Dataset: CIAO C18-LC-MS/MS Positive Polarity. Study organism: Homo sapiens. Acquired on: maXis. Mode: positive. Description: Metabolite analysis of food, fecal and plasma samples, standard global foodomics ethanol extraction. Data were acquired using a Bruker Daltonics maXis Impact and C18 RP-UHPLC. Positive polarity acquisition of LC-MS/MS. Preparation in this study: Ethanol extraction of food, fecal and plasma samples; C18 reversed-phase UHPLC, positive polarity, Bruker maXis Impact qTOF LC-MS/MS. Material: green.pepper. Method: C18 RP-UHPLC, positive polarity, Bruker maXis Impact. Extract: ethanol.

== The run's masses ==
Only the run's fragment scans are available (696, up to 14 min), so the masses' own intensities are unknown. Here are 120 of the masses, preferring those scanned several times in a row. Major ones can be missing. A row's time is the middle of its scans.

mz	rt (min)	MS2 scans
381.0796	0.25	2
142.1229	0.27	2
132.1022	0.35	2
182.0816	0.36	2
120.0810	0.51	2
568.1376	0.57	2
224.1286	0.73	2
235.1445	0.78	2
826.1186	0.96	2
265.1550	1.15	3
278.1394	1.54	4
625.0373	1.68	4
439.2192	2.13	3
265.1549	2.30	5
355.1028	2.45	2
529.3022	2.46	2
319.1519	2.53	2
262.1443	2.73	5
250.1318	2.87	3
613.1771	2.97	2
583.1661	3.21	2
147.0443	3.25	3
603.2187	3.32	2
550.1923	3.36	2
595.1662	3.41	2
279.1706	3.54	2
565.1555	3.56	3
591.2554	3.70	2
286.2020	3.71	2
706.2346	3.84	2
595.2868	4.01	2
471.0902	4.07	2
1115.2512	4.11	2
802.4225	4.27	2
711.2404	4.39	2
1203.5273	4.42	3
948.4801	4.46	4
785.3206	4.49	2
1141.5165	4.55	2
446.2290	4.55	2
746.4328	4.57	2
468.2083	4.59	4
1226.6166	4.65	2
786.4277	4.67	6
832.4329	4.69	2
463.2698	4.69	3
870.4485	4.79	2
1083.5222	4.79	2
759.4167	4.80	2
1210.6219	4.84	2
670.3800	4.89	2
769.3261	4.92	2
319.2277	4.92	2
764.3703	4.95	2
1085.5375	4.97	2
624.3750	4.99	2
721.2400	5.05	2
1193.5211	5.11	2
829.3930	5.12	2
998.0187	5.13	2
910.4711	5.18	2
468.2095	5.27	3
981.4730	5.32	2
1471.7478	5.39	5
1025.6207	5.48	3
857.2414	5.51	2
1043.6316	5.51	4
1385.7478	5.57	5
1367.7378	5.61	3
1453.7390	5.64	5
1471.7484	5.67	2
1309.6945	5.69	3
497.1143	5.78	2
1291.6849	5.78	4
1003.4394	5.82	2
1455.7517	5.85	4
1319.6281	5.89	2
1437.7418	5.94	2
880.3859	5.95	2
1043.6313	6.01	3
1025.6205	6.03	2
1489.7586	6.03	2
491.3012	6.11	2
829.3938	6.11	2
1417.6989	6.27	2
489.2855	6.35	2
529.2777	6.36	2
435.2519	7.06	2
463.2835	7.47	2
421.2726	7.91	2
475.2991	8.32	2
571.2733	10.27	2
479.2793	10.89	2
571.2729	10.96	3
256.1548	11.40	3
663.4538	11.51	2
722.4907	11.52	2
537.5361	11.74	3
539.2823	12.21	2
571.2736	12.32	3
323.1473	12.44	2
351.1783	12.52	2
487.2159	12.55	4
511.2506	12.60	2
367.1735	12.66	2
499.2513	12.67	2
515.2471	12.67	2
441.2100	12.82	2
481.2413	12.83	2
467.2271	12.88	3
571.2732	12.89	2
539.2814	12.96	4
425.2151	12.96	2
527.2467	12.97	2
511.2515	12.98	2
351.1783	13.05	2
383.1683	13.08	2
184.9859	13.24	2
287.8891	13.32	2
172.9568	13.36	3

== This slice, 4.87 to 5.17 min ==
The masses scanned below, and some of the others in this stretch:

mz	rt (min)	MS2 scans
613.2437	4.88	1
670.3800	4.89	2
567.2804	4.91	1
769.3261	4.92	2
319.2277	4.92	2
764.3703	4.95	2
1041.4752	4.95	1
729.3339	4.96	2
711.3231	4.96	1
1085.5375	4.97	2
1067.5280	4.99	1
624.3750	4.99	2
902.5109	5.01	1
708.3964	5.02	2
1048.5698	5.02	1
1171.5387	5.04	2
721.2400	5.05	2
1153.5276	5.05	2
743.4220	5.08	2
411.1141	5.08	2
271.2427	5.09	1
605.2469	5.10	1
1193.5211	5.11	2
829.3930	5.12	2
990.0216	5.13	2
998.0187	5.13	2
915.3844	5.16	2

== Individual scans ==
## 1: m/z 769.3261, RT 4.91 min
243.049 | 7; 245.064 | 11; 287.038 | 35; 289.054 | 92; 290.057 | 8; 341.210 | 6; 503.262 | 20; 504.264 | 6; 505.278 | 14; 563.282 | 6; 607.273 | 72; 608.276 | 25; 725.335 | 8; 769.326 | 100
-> Likely formula C35H54O17 ([M+Na]+, ion C35H54NaO17+). Estimated probability 0.90.
Peak assignments: 769.326: precursor; 725.335: C34H54NaO15+; 607.273: C29H44NaO12+; 563.282: C28H44NaO10+; 505.278: C26H42NaO8+; 503.262: C26H40NaO8+; 341.210: C20H30NaO3+; 289.054: C9H14NaO9+; 287.038: C9H12NaO9+; 245.064: C8H14NaO7+; 243.049: C8H12NaO7+

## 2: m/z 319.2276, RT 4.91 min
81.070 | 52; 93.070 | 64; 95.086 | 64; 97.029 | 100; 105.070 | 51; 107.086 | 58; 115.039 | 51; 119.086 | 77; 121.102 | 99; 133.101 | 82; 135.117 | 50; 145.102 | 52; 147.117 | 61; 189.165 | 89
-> Composition C20H31O3+; not identified further. Estimated probability 1.00.
Peak assignments: 189.165: C14H21+; 147.117: C11H15+; 145.102: C11H13+; 135.117: C10H15+; 133.101: C10H13+; 121.102: C9H13+; 119.086: C9H11+; 115.039: C5H7O3+; 107.086: C8H11+; 105.070: C8H9+; 97.029: C5H5O2+; 95.086: C7H11+; 93.070: C7H9+; 81.070: C6H9+

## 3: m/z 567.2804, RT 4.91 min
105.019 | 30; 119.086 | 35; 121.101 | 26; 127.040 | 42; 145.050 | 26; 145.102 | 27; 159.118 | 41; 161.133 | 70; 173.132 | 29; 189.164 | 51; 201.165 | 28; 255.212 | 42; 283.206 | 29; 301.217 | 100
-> Composition C29H43O11+; not identified further. Estimated probability 0.97.
Peak assignments: 301.217: C20H29O2+; 283.206: C20H27O+; 255.212: C19H27+; 201.165: C15H21+; 189.164: C14H21+; 173.132: C13H17+; 161.133: C12H17+; 159.118: C12H15+; 145.102: C11H13+; 145.050: C6H9O4+; 127.040: C6H7O3+; 121.101: C9H13+; 119.086: C9H11+; 105.019: C3H5O4+

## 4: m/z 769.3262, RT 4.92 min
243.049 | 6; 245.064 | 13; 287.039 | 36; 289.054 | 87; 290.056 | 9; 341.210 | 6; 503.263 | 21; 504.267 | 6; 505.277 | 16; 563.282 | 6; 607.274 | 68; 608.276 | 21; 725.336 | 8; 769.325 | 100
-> Likely formula C35H54O17 ([M+Na]+, ion C35H54NaO17+). Estimated probability 0.91.
Peak assignments: 769.325: precursor; 725.336: C34H54NaO15+; 607.274: C29H44NaO12+; 563.282: C28H44NaO10+; 505.277: C26H42NaO8+; 341.210: C20H30NaO3+; 289.054: C9H14NaO9+; 287.039: C9H12NaO9+; 245.064: C8H14NaO7+; 243.049: C8H12NaO7+

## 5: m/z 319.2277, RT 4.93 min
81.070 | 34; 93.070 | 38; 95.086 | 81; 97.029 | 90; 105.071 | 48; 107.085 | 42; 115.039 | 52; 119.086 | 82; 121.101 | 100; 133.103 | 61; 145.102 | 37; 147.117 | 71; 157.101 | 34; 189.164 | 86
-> Composition C20H31O3+; not identified further. Estimated probability 1.00.
Peak assignments: 189.164: C14H21+; 157.101: C12H13+; 147.117: C11H15+; 145.102: C11H13+; 121.101: C9H13+; 119.086: C9H11+; 115.039: C5H7O3+; 107.085: C8H11+; 97.029: C5H5O2+; 95.086: C7H11+; 93.070: C7H9+; 81.070: C6H9+

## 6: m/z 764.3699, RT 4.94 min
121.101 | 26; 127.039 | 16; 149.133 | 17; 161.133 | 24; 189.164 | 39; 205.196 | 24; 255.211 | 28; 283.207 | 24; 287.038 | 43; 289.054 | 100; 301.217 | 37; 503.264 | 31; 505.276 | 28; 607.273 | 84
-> Appears at about the same time as scan 1, and the two masses fit one molecule, C35H54O17, as [M+Na]+ there and [M+NH4]+ here. That would make the ion C35H58NO17+.
Peak assignments: 301.217: C20H29O2+; 283.207: C20H27O+; 255.211: C19H27+; 205.196: C15H25+; 189.164: C14H21+; 161.133: C12H17+; 149.133: C11H17+; 127.039: C6H7O3+; 121.101: C9H13+

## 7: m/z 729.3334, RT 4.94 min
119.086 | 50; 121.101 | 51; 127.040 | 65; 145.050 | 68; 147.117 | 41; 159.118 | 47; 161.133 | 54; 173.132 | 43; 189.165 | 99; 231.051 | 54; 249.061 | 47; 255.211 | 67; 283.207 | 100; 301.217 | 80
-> Likely formula C35H52O16 ([M+H]+, ion C35H53O16+). Estimated probability 0.91.
Possible structures for C35H52O16 [M+H]+ (probability): C=C1CC23CCC4C(C)(C(=O)OC5OC(COC(=O)CC(=O)O)C(O)C(O)C5O)CCCC4(C)C2CCC1(OC1OC(CO)C(O)C(O)C1O)C3 (0.13); other (0.87)
Peak assignments: 301.217: C20H29O2+; 283.207: C20H27O+; 255.211: C19H27+; 249.061: C9H13O8+; 231.051: C9H11O7+; 189.165: C14H21+; 173.132: C13H17+; 161.133: C12H17+; 159.118: C12H15+; 147.117: C11H15+; 145.050: C6H9O4+; 127.040: C6H7O3+; 121.101: C9H13+; 119.086: C9H11+

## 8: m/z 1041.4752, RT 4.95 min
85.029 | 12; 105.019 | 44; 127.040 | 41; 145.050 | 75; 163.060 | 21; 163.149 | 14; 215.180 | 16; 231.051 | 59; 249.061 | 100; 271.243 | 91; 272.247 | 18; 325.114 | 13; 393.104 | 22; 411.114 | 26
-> Composition C47H77O25+; not identified further. Estimated probability 0.97.
Peak assignments: 411.114: C15H23O13+; 393.104: C15H21O12+; 325.114: C12H21O10+; 271.243: C20H31+; 249.061: C9H13O8+; 231.051: C9H11O7+; 215.180: C16H23+; 163.149: C12H19+; 163.060: C6H11O5+; 145.050: C6H9O4+; 127.040: C6H7O3+; 105.019: C3H5O4+; 85.029: C4H5O2+

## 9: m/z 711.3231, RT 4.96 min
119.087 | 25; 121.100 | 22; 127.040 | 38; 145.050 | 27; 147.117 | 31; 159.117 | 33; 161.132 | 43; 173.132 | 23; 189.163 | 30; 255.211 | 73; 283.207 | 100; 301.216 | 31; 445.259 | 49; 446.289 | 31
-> Comes out with scan 7, and the two masses fit one molecule, C35H52O16, as [M+H]+ there and [M+H-H2O]+ here. The ion is then C35H51O15+.
Peak assignments: 445.259: C26H37O6+; 301.216: C20H29O2+; 283.207: C20H27O+; 255.211: C19H27+; 189.163: C14H21+; 173.132: C13H17+; 161.132: C12H17+; 159.117: C12H15+; 147.117: C11H15+; 145.050: C6H9O4+; 127.040: C6H7O3+; 119.087: C9H11+

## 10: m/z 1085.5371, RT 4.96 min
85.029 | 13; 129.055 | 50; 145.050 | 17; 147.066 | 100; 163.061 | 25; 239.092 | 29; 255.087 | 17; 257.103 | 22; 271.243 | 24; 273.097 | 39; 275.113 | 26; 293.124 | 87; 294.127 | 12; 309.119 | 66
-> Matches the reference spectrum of Capsianoside ii. Formula C50H84O25, ion [M+H]+, structure C=CC(C)(CCC=C(C)CCC=C(C)CCC=C(C)COC1OC(C)C(O)C(OC2OC(COC3OC(C)C(O)C(O)C3O)C(O)C(O)C2O)C1O)OC1OC(CO)C(O)C(O)C1OC1OC(CO)C(O)C(O)C1O. Regioisomers cannot be ruled out by MS2.
Peak assignments: 309.119: C12H21O9+; 293.124: C12H21O8+; 275.113: C12H19O7+; 273.097: C12H17O7+; 271.243: C20H31+; 257.103: C12H17O6+; 255.087: C12H15O6+; 239.092: C12H15O5+; 163.061: C6H11O5+; 147.066: C6H11O4+; 145.050: C6H9O4+; 129.055: C6H9O3+; 85.029: C4H5O2+

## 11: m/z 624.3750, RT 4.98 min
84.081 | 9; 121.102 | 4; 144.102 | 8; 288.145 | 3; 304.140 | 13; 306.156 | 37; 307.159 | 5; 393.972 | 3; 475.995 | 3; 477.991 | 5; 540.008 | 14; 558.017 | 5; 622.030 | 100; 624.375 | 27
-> Small ions: 144.102 C7H14NO2+, 84.081 C5H10N+. No formula scored well. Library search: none.

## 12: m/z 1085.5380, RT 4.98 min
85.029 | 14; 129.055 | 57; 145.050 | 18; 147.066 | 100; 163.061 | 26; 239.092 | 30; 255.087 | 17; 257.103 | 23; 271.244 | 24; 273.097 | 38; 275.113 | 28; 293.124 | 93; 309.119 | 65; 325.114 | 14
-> Neutral formula C50H84O25 ([M+H]+); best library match Capsianoside ii, SMILES C=CC(C)(CCC=C(C)CCC=C(C)CCC=C(C)COC1OC(C)C(O)C(OC2OC(COC3OC(C)C(O)C(O)C3O)C(O)C(O)C2O)C1O)OC1OC(CO)C(O)C(O)C1OC1OC(CO)C(O)C(O)C1O. No standard was run, so an isomer is possible.
Peak assignments: 325.114: C12H21O10+; 309.119: C12H21O9+; 293.124: C12H21O8+; 275.113: C12H19O7+; 273.097: C12H17O7+; 271.244: C20H31+; 257.103: C12H17O6+; 255.087: C12H15O6+; 239.092: C12H15O5+; 163.061: C6H11O5+; 147.066: C6H11O4+; 145.050: C6H9O4+; 129.055: C6H9O3+; 85.029: C4H5O2+

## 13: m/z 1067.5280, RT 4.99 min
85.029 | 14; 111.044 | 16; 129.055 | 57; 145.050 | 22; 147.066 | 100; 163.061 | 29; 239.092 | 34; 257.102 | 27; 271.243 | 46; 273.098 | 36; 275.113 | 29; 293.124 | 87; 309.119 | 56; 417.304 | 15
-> Appears at about the same time as scan 10, and the two masses fit one molecule, C50H84O25, as [M+H]+ there and [M+H-H2O]+ here. So this ion is probably C50H83O24+.
Peak assignments: 309.119: C12H21O9+; 293.124: C12H21O8+; 275.113: C12H19O7+; 273.098: C12H17O7+; 271.243: C20H31+; 257.102: C12H17O6+; 239.092: C12H15O5+; 163.061: C6H11O5+; 147.066: C6H11O4+; 145.050: C6H9O4+; 129.055: C6H9O3+; 111.044: C6H7O2+; 85.029: C4H5O2+

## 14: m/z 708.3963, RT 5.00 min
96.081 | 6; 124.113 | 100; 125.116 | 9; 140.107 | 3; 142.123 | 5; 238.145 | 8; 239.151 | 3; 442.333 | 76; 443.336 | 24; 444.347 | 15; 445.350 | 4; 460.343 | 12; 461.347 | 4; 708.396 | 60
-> Ion formula probably C37H58NO12+. Estimated probability 0.54.
Peak assignments: 708.396: precursor; 460.343: C28H46NO4+; 444.347: C28H46NO3+; 442.333: C28H44NO3+; 238.145: C13H20NO3+; 142.123: C8H16NO+; 124.113: C8H14N+; 96.081: C6H10N+

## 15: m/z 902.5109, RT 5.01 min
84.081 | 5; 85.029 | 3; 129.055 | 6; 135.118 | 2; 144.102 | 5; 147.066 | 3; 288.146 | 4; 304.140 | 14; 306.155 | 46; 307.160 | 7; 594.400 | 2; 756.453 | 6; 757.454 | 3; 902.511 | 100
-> Ion formula probably C45H76NO17+. Estimated probability 0.56.
Peak assignments: 902.511: precursor; 757.454: C43H65O11+; 756.453: C39H66NO13+; 594.400: C33H56NO8+; 306.155: C13H24NO7+; 304.140: C13H22NO7+; 288.146: C13H22NO6+; 147.066: C6H11O4+; 144.102: C7H14NO2+; 135.118: C10H15+; 129.055: C6H9O3+; 85.029: C4H5O2+; 84.081: C5H10N+

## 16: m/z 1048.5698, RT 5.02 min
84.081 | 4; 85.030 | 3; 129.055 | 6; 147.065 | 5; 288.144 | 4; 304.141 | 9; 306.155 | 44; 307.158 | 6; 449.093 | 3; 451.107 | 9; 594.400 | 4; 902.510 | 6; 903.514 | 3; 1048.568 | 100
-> Ion formula probably C51H86NO21+. Estimated probability 0.66.
Peak assignments: 1048.568: precursor; 594.400: C33H56NO8+; 451.107: C27H17NO6+•; 449.093: C17H21O14+; 306.155: C13H24NO7+; 288.144: C13H22NO6+; 147.065: C6H11O4+; 129.055: C6H9O3+; 84.081: C5H10N+

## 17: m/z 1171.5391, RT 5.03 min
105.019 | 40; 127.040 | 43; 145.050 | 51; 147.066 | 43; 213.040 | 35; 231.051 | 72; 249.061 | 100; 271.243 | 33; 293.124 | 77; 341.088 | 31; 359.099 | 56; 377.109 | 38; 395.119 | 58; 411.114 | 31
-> Composition C53H87O28+; not identified further. Estimated probability 0.91. Class: Prenol lipids.
Peak assignments: 411.114: C15H23O13+; 395.119: C15H23O12+; 377.109: C15H21O11+; 359.099: C15H19O10+; 341.088: C15H17O9+; 293.124: C12H21O8+; 271.243: C20H31+; 249.061: C9H13O8+; 231.051: C9H11O7+; 213.040: C9H9O6+; 147.066: C6H11O4+; 145.050: C6H9O4+; 127.040: C6H7O3+; 105.019: C3H5O4+

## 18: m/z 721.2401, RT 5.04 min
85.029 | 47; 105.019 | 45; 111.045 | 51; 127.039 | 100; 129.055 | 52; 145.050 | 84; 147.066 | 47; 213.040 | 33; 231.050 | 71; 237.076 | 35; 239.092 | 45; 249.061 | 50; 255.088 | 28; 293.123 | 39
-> Likely formula C27H44O22 ([M+H]+, ion C27H45O22+). Estimated probability 0.92.
Peak assignments: 293.123: C12H21O8+; 255.088: C12H15O6+; 249.061: C9H13O8+; 239.092: C12H15O5+; 237.076: C12H13O5+; 231.050: C9H11O7+; 213.040: C9H9O6+; 147.066: C6H11O4+; 145.050: C6H9O4+; 129.055: C6H9O3+; 127.039: C6H7O3+; 111.045: C6H7O2+; 105.019: C3H5O4+; 85.029: C4H5O2+

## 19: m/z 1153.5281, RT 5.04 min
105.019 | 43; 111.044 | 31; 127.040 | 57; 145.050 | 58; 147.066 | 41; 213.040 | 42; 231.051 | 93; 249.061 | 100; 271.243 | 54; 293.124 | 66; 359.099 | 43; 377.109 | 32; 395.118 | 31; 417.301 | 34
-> Composition C51H86NaO27+; not identified further. Another ion of the same compound would help confirm this. Estimated probability 0.94.
Peak assignments: 417.301: C26H41O4+; 377.109: C15H21O11+; 359.099: C15H19O10+; 293.124: C12H21O8+; 271.243: C20H31+; 249.061: C9H13O8+; 231.051: C9H11O7+; 213.040: C9H9O6+; 147.066: C6H11O4+; 145.050: C6H9O4+; 127.040: C6H7O3+; 111.044: C6H7O2+; 105.019: C3H5O4+

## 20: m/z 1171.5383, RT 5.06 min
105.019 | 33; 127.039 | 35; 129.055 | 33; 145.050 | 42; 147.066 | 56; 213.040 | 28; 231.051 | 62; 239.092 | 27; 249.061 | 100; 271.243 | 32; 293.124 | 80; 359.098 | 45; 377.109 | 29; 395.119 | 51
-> Composition C53H87O28+; not identified further. Estimated probability 0.91. Class: Prenol lipids.
Peak assignments: 395.119: C15H23O12+; 377.109: C15H21O11+; 359.098: C15H19O10+; 293.124: C12H21O8+; 271.243: C20H31+; 249.061: C9H13O8+; 239.092: C12H15O5+; 231.051: C9H11O7+; 213.040: C9H9O6+; 147.066: C6H11O4+; 145.050: C6H9O4+; 129.055: C6H9O3+; 127.039: C6H7O3+; 105.019: C3H5O4+

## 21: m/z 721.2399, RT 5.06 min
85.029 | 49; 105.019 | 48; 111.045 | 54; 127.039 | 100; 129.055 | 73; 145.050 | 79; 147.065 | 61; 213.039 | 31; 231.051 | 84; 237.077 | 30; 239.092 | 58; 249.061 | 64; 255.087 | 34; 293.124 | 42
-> Likely formula C27H44O22 ([M+H]+, ion C27H45O22+). Estimated probability 0.92.
Peak assignments: 293.124: C12H21O8+; 255.087: C12H15O6+; 249.061: C9H13O8+; 239.092: C12H15O5+; 237.077: C12H13O5+; 231.051: C9H11O7+; 213.039: C9H9O6+; 147.065: C6H11O4+; 145.050: C6H9O4+; 129.055: C6H9O3+; 127.039: C6H7O3+; 111.045: C6H7O2+; 105.019: C3H5O4+; 85.029: C4H5O2+

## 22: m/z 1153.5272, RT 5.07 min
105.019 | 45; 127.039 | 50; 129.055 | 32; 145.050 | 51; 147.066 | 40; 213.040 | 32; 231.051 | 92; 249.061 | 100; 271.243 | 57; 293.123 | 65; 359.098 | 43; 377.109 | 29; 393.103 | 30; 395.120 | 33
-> Ion formula probably C53H85O27+. Estimated probability 0.88.
Peak assignments: 395.120: C15H23O12+; 393.103: C15H21O12+; 377.109: C15H21O11+; 359.098: C15H19O10+; 293.123: C12H21O8+; 271.243: C20H31+; 249.061: C9H13O8+; 231.051: C9H11O7+; 213.040: C9H9O6+; 147.066: C6H11O4+; 145.050: C6H9O4+; 129.055: C6H9O3+; 127.039: C6H7O3+; 105.019: C3H5O4+

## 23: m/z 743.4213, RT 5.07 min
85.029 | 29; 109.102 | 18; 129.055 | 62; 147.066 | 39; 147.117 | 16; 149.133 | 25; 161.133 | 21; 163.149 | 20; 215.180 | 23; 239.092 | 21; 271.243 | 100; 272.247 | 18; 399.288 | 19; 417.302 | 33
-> Likely formula C38H62O14 ([M+H]+, ion C38H63O14+). Estimated probability 0.77.
Peak assignments: 417.302: C26H41O4+; 271.243: C20H31+; 239.092: C12H15O5+; 215.180: C16H23+; 163.149: C12H19+; 161.133: C12H17+; 149.133: C11H17+; 147.117: C11H15+; 147.066: C6H11O4+; 129.055: C6H9O3+; 109.102: C8H13+; 85.029: C4H5O2+

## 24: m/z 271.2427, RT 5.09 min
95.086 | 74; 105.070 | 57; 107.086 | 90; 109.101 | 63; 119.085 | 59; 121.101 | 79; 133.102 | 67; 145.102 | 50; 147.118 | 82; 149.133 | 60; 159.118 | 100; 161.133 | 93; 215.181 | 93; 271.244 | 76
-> Composition C20H31+; not identified further. Estimated probability 1.00.
Peak assignments: 271.244: precursor; 215.181: C16H23+; 161.133: C12H17+; 159.118: C12H15+; 149.133: C11H17+; 147.118: C11H15+; 145.102: C11H13+; 133.102: C10H13+; 121.101: C9H13+; 119.085: C9H11+; 109.101: C8H13+; 107.086: C8H11+; 105.070: C8H9+; 95.086: C7H11+

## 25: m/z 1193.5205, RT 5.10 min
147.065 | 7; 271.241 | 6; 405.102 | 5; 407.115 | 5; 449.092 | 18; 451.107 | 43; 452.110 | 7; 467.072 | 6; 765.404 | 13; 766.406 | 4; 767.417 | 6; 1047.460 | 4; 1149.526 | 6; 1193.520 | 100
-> Likely formula C53H86O28 ([M+Na]+, ion C53H86NaO28+). Estimated probability 0.77. Class: Prenol lipids. Another ion of the same compound would help confirm this.
Peak assignments: 1193.520: precursor; 1047.460: C47H76NaO24+; 765.404: C38H62NaO14+; 451.107: C15H24NaO14+; 147.065: C6H11O4+

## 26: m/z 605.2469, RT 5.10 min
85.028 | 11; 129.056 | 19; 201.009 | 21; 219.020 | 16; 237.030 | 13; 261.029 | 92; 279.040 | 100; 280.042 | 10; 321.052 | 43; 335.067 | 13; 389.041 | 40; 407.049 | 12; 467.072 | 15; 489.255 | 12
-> Small ions: 85.028 C4H5O2+. No formula scored well. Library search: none.

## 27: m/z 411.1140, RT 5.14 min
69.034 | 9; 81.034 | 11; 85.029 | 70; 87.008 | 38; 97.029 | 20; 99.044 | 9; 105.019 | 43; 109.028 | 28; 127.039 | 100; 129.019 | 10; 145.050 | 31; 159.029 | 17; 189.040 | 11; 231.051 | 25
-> Ion formula probably C15H23O13+. Estimated probability 0.80.
Possible structures for C15H24O14 [M+H-H2O]+ (probability): O=C(O)CC(=O)OCC1OC(OC2C(CO)OC(O)C(O)C2O)C(O)C(O)C1O (in silico) (0.11); O=C(O)CC(=O)OCC1OC(OCC2OC(O)C(O)C(O)C2O)C(O)C(O)C1O (in silico) (0.06); other (0.83)
Peak assignments: 231.051: C9H11O7+; 189.040: C7H9O6+; 159.029: C6H7O5+; 145.050: C6H9O4+; 129.019: C5H5O4+; 127.039: C6H7O3+; 109.028: C6H5O2+; 105.019: C3H5O4+; 99.044: C5H7O2+; 97.029: C5H5O2+; 87.008: C3H3O3+; 85.029: C4H5O2+; 81.034: C5H5O+; 69.034: C4H5O+

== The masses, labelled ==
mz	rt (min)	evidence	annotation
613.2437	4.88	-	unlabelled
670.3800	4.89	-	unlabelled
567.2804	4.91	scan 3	C29H43O11+
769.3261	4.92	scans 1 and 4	probably C35H54O17 [M+Na]+
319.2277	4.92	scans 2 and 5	C20H31O3+
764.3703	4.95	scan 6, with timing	probably [M+NH4]+ of the molecule that gives 769.3261 (C35H54O17)
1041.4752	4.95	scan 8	C47H77O25+
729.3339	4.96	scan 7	probably C35H52O16 [M+H]+
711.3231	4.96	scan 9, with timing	probably [M+H-H2O]+ of the molecule that gives 729.3339 (C35H52O16)
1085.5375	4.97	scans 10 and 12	putatively Capsianoside ii or an isomer, C50H84O25 [M+H]+
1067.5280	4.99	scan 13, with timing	probably [M+H-H2O]+ of the molecule that gives 1085.5375 (putatively Capsianoside ii or an isomer)
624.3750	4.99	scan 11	unlabelled
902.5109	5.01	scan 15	tentatively C45H76NO17+
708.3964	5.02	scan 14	tentatively C37H58NO12+
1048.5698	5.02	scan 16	tentatively C51H86NO21+
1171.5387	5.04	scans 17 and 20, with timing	probably [M+H]+ of the molecule that gives 1193.5211 (C53H86O28)
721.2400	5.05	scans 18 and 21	probably C27H44O22 [M+H]+
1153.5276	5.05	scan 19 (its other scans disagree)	probably C51H86NaO27+
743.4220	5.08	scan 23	probably C38H62O14 [M+H]+
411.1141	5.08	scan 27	tentatively C15H23O13+
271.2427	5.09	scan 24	C20H31+
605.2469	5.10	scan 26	unlabelled
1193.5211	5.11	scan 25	probably C53H86O28 [M+Na]+
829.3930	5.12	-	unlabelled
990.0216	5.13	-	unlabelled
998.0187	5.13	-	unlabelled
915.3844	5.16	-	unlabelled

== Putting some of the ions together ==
- At 4.92 min, 2 masses probably come from one molecule, C35H54O17: 769.3261 [M+Na]+ and 764.3703 [M+NH4]+.
- At 4.96 min, 2 masses probably come from one molecule, C35H52O16: 729.3339 [M+H]+ and 711.3231 [M+H-H2O]+.
- At 4.97 min, 2 masses probably come from one molecule, putatively Capsianoside ii or an isomer (C50H84O25): 1085.5375 [M+H]+ and 1067.5280 [M+H-H2O]+.
- At 5.11 min, 2 masses probably come from one molecule, C53H86O28: 1193.5211 [M+Na]+ and 1171.5387 [M+H]+.